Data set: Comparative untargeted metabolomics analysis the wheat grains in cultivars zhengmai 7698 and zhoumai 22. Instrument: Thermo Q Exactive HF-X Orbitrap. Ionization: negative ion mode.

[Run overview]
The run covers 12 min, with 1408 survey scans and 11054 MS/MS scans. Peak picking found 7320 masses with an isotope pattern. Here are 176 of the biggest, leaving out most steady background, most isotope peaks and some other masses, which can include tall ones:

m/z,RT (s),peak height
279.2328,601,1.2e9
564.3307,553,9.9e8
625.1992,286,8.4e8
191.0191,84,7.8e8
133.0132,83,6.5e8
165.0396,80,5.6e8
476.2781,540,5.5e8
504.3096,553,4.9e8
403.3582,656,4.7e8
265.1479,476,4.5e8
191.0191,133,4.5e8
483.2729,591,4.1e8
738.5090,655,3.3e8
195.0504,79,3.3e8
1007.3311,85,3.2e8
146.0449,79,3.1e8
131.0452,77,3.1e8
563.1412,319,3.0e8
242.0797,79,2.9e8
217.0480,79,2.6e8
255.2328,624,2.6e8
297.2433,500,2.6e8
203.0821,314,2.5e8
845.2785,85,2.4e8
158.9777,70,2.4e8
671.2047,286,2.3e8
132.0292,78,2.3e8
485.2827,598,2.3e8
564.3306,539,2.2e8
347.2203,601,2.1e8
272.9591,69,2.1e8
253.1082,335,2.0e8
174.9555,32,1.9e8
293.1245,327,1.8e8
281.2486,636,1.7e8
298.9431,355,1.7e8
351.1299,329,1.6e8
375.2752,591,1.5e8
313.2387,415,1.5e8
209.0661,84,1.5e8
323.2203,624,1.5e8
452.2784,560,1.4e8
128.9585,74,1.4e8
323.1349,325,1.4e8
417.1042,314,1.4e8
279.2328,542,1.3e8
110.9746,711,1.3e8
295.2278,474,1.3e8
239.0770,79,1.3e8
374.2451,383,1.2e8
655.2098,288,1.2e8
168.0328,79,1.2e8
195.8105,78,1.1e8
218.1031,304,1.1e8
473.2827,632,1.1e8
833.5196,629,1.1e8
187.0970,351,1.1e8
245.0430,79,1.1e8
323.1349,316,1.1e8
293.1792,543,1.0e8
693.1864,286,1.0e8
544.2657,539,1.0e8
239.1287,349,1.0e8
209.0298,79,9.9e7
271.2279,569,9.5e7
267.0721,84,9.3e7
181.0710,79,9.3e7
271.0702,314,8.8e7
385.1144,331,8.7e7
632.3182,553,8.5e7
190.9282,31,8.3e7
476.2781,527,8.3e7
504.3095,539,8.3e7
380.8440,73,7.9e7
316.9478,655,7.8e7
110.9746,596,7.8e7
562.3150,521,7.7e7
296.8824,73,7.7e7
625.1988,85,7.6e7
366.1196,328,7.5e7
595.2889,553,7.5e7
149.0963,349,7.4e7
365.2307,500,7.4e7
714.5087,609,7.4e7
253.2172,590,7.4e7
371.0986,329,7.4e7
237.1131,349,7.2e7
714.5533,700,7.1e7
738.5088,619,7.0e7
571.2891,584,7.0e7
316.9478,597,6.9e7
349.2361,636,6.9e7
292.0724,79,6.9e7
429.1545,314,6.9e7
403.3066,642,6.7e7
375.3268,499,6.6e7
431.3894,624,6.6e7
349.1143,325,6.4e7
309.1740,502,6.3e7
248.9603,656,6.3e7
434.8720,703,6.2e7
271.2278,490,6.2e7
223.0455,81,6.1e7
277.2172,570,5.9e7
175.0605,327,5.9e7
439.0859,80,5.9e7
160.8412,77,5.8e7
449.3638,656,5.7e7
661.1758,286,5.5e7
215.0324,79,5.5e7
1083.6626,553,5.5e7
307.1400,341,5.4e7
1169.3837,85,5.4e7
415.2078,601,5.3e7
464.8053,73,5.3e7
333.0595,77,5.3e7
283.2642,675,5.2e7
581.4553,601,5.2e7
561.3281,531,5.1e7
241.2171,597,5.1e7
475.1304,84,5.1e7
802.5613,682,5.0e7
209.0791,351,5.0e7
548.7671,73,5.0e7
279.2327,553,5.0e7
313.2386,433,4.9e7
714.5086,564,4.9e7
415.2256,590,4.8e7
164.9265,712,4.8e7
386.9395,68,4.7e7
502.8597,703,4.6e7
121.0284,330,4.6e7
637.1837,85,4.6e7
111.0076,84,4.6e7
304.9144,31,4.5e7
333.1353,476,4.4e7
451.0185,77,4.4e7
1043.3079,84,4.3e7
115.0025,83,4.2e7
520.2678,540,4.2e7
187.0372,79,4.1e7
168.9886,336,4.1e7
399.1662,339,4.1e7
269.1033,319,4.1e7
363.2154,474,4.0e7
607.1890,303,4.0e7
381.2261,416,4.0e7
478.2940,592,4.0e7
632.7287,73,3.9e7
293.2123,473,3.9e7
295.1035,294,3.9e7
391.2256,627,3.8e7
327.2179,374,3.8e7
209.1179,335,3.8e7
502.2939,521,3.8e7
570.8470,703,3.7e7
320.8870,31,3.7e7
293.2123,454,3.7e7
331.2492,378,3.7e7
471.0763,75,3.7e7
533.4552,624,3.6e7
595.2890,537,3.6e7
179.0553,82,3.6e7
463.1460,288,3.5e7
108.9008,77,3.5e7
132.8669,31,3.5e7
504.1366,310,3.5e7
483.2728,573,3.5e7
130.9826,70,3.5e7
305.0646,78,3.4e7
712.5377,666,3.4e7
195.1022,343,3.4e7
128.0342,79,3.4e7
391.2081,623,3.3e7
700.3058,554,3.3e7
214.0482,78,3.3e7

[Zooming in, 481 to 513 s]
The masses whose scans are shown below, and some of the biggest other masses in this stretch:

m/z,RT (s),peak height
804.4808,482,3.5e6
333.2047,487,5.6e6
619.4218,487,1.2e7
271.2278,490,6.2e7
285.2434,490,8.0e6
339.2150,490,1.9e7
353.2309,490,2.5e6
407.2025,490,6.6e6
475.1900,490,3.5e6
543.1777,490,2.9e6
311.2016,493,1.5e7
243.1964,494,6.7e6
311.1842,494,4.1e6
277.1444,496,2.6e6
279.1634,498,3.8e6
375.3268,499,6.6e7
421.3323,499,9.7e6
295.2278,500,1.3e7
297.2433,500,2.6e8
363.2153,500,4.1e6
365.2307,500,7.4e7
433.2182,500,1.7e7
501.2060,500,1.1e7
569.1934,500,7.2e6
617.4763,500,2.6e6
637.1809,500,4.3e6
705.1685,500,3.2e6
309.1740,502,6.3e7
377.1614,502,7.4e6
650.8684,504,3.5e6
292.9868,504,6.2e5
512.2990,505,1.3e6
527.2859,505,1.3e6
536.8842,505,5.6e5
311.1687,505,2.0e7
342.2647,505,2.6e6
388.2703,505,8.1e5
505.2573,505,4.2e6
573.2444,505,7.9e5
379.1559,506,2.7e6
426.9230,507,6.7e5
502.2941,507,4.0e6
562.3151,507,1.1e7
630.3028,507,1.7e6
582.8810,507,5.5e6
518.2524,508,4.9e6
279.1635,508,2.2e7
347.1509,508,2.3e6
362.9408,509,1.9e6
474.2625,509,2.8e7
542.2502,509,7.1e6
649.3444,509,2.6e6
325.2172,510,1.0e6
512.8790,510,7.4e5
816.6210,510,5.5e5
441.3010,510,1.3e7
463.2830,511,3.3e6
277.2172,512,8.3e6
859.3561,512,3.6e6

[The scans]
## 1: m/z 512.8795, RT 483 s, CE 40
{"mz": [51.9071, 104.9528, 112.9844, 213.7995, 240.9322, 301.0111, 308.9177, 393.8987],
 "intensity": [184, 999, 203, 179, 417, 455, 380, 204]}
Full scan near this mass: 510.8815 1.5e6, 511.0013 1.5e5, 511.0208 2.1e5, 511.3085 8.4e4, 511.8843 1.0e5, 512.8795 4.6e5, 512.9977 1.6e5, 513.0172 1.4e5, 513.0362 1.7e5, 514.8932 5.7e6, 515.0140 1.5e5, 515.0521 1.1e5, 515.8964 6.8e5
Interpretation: Likely inorganic or metal-containing ion. The spectrum may be mixed.

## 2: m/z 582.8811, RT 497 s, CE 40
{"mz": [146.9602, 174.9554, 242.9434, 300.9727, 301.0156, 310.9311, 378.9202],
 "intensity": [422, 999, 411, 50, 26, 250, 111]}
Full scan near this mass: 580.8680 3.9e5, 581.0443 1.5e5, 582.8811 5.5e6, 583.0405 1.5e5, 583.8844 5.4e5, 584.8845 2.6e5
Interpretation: Likely inorganic or metal-containing ion.

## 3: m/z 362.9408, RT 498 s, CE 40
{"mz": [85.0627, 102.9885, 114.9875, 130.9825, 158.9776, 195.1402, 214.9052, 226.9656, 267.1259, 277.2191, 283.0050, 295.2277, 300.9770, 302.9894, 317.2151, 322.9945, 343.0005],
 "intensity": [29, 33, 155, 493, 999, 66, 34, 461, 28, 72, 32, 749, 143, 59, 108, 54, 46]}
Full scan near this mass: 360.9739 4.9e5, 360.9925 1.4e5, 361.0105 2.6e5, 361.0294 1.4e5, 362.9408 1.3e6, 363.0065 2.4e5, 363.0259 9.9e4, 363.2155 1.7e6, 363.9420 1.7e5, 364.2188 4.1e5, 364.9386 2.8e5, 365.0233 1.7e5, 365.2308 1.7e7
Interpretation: Likely inorganic or metal-containing ion. The spectrum may be mixed.

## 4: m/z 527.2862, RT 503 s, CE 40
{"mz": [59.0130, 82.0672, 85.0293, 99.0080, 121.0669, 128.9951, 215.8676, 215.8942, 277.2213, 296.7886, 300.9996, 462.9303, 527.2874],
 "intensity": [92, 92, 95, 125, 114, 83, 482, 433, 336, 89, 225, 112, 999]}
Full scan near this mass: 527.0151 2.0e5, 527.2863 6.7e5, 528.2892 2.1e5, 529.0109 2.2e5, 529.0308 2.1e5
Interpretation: Formula: undetermined. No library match.

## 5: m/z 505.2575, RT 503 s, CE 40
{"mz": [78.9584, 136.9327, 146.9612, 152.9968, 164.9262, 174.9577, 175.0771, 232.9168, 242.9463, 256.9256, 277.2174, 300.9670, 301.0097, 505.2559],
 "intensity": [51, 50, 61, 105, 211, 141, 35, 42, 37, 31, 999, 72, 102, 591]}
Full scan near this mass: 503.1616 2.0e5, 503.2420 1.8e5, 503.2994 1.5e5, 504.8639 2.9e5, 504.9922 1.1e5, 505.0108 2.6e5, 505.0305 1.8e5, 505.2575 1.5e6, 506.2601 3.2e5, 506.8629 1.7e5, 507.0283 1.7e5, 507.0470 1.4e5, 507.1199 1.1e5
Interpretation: Composition C24H42O9P-; not identified further.

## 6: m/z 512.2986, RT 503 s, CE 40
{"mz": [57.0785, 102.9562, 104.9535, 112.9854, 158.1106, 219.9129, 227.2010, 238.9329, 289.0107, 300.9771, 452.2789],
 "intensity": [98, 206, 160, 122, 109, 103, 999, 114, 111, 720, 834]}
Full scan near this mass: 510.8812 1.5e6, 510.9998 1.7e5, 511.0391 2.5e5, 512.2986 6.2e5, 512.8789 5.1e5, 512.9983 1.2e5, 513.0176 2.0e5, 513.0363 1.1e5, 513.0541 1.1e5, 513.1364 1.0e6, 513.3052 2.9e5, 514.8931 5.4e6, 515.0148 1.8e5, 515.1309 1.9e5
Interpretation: A weak lead: LPC 14:0, C22H46NO7P, [M+HCOO]-. The spectrum may be mixed.

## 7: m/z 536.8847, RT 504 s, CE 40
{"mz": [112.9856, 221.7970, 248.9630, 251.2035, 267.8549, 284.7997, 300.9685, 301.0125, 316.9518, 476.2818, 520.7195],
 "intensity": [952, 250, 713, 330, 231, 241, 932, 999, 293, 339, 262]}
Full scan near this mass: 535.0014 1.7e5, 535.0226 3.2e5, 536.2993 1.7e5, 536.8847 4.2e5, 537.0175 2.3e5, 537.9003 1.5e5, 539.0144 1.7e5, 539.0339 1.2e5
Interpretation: Likely inorganic or metal-containing ion.

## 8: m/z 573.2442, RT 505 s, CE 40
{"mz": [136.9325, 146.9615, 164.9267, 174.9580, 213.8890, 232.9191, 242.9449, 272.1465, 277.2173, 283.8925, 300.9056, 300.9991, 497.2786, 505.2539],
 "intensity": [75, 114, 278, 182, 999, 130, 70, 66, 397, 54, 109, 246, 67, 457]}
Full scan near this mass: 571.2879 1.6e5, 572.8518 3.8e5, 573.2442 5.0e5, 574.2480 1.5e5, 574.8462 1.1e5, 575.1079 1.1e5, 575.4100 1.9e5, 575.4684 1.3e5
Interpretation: Ion formula probably C25H43NaO11P-. Another ion of the same compound would help confirm this. Much of the strong signal is not assigned to this ion.

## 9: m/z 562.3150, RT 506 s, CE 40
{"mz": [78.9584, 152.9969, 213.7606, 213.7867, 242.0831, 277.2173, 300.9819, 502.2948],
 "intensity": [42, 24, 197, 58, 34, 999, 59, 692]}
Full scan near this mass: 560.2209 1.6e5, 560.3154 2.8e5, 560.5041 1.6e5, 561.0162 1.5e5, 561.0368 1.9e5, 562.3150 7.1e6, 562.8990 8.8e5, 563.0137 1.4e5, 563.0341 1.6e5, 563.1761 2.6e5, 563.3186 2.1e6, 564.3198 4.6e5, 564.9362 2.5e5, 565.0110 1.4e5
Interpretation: Ion formula probably C27H49NO9P-. This scan alone may not settle the call.

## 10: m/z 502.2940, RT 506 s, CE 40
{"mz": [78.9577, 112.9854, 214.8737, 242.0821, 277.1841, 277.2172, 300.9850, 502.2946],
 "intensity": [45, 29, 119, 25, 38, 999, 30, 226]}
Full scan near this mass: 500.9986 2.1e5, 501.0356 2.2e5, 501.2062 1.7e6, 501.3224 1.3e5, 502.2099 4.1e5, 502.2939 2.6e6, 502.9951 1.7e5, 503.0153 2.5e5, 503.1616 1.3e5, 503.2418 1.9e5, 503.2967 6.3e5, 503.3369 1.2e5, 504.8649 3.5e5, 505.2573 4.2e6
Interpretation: Composition C25H45NO7P-; not identified further. This scan alone may not settle the call.

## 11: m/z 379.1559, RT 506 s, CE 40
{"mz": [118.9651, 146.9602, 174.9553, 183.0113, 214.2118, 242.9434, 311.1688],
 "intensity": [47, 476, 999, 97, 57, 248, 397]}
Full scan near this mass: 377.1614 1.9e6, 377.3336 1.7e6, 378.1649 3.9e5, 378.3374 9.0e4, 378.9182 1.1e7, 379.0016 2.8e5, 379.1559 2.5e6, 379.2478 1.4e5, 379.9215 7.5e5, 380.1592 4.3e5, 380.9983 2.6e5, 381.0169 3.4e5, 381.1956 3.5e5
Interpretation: Ion formula probably C18H28NaO5S-. Another ion of the same compound would help confirm this. Much of the strong signal is not assigned to this ion. The spectrum may be mixed.

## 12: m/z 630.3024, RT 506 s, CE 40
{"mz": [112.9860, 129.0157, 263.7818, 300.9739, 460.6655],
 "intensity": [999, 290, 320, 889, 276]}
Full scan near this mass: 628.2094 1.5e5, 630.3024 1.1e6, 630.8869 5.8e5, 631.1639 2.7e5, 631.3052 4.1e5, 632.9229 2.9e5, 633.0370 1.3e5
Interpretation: Ion formula probably C28H50NNaO11P-. Another ion of the same compound would help confirm this.

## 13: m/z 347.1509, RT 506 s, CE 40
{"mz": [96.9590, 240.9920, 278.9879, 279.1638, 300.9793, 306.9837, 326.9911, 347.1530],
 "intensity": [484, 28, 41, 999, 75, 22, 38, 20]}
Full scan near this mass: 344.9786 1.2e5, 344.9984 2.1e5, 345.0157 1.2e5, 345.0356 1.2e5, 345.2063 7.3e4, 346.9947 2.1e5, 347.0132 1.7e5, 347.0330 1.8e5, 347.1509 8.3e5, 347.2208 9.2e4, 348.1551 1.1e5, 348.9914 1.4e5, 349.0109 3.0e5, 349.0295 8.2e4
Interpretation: Ion formula probably C14H28NaO6S-. Another ion of the same compound would help confirm this.

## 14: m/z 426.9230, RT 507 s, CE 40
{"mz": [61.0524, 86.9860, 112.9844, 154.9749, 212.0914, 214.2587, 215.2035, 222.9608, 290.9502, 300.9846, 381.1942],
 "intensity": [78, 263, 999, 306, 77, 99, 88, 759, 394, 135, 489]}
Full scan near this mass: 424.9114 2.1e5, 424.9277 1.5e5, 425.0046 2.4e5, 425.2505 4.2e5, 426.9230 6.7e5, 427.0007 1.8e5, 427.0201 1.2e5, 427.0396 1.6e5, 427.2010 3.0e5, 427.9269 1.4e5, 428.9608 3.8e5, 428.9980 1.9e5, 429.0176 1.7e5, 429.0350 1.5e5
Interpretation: Likely inorganic or metal-containing ion. The spectrum may be mixed.

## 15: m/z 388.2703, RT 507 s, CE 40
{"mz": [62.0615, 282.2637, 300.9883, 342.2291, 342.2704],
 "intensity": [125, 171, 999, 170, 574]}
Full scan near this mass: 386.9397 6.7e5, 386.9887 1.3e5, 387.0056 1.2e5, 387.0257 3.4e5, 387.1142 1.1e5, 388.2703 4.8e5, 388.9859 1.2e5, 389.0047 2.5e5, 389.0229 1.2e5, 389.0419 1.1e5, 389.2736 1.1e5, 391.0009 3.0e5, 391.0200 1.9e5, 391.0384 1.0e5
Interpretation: Ion formula probably C20H38NO6-.

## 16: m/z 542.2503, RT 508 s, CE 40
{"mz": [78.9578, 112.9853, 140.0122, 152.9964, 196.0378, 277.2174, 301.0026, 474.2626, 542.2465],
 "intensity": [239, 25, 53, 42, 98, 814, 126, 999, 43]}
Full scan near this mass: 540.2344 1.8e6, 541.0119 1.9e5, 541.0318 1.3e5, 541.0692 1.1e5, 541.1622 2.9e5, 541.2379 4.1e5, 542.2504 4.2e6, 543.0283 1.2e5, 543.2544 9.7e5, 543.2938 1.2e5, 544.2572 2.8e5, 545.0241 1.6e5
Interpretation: Ion formula probably C24H42NNaO9P-. Another ion of the same compound would help confirm this.

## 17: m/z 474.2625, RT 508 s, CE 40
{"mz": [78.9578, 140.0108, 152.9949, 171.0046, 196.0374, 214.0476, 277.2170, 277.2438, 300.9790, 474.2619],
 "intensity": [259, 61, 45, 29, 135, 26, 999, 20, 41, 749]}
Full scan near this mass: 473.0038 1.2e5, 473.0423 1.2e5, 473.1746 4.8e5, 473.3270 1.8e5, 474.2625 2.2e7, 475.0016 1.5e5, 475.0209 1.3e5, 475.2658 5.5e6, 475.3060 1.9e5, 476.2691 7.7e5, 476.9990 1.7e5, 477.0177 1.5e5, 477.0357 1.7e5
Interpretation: Lipid: LPE 18:3 (C23H42NO7P, [M-H]-).
Annotated peaks: 78.9578 O3P-; 140.0108 C2H7NO4P-; 152.9949 C3H6O5P-; 196.0374 C5H11NO5P-; 474.2619 C23H41NO7P- precursor

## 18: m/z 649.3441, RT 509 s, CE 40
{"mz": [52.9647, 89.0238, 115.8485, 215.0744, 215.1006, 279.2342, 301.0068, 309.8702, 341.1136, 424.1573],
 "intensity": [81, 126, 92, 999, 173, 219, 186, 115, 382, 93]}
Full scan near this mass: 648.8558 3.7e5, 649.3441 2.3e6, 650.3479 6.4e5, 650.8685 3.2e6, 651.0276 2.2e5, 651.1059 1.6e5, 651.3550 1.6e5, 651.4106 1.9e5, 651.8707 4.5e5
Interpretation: Ion formula probably C31H53O14-. Another ion of the same compound would help confirm this. Much of the strong signal is not assigned to this ion.

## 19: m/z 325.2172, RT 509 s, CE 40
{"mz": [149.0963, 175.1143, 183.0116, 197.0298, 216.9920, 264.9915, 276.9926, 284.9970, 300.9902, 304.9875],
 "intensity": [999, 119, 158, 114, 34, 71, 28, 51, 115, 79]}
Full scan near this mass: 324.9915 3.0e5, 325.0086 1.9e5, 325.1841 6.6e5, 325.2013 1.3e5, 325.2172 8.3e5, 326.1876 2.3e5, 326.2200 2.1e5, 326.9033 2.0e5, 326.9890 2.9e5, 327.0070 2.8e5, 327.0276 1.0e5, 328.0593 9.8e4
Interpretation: Ranked ion formulas (unconfirmed): C22H29O2- 0.34; C14H33N2O4S- 0.09. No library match. The spectrum may be mixed.

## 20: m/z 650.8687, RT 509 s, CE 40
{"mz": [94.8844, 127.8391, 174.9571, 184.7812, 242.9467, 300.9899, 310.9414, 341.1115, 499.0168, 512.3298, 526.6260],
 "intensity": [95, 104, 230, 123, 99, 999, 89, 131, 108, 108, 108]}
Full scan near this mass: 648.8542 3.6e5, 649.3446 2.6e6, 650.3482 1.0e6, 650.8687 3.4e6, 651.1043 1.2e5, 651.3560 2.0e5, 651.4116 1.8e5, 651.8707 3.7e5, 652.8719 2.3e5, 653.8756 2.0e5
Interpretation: Likely inorganic or metal-containing ion. This scan alone may not settle the call.

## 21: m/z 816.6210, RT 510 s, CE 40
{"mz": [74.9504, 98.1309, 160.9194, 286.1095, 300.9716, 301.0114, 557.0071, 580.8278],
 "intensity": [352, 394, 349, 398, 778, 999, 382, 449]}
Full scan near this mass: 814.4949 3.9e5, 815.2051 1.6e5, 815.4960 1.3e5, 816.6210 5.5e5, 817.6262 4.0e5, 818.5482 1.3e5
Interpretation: Ion formula probably C45H86NO11-.

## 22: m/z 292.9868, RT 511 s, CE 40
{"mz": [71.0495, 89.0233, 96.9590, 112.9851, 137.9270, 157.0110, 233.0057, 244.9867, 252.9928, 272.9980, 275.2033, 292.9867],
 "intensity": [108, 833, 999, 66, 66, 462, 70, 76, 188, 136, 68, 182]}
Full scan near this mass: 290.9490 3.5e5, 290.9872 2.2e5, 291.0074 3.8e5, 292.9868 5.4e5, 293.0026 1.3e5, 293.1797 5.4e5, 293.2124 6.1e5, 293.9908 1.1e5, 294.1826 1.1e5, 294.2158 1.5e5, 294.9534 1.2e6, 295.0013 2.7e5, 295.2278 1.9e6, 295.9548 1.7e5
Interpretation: Formula: undetermined. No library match. The spectrum may be mixed.

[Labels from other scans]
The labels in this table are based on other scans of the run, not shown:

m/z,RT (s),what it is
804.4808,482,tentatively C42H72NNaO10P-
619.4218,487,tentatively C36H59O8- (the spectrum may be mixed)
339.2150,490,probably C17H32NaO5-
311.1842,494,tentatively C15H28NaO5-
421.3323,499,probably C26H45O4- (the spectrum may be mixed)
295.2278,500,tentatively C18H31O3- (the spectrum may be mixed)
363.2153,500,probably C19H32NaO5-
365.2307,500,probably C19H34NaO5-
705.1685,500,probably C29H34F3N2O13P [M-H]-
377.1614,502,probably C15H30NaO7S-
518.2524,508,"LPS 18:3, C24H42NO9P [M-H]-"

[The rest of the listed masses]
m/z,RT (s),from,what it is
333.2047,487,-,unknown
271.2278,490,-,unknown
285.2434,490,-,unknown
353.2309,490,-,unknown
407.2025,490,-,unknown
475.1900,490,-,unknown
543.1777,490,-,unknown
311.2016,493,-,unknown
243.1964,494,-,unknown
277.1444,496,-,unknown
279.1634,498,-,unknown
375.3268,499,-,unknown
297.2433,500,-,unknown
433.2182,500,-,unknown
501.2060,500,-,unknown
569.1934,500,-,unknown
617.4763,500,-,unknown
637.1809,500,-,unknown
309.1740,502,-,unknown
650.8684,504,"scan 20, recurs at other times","probably an inorganic or metal-containing ion (perhaps background, or a peak's tail)"
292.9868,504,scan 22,unknown
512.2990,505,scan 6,"tentatively LPC 14:0, C22H46NO7P [M+HCOO]- (the spectrum may be mixed)"
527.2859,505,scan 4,unknown
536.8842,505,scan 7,probably an inorganic or metal-containing ion
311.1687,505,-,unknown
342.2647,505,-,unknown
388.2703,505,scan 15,tentatively C20H38NO6-
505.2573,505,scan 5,probably C24H42O9P-
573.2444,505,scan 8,tentatively C25H43NaO11P- (the spectrum may be mixed)
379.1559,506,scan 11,tentatively C18H28NaO5S- (the spectrum may be mixed)
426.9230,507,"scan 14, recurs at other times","probably an inorganic or metal-containing ion (perhaps background, or a peak's tail)"
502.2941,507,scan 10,probably C25H45NO7P-
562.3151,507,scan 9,tentatively C27H49NO9P-
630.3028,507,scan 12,tentatively C28H50NNaO11P-
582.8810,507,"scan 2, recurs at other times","probably an inorganic or metal-containing ion (perhaps background, or a peak's tail)"
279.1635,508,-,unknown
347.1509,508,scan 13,tentatively C14H28NaO6S-
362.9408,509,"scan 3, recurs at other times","probably an inorganic or metal-containing ion (perhaps background, or a peak's tail)"
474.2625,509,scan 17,"LPE 18:3, C23H42NO7P [M-H]-"
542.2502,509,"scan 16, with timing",probably [M-H+HCOONa]- of the molecule that gives 474.2625 (LPE 18:3)
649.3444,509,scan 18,tentatively C31H53O14- (the spectrum may be mixed)
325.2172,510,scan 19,unknown
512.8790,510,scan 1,probably an inorganic or metal-containing ion
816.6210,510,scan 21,tentatively C45H86NO11-
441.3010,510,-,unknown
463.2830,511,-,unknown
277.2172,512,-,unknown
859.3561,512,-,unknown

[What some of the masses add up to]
- At 509 s, 2 masses probably come from one molecule, LPE 18:3 (C23H42NO7P): 474.2625 [M-H]- and 542.2502 [M-H+HCOONa]-.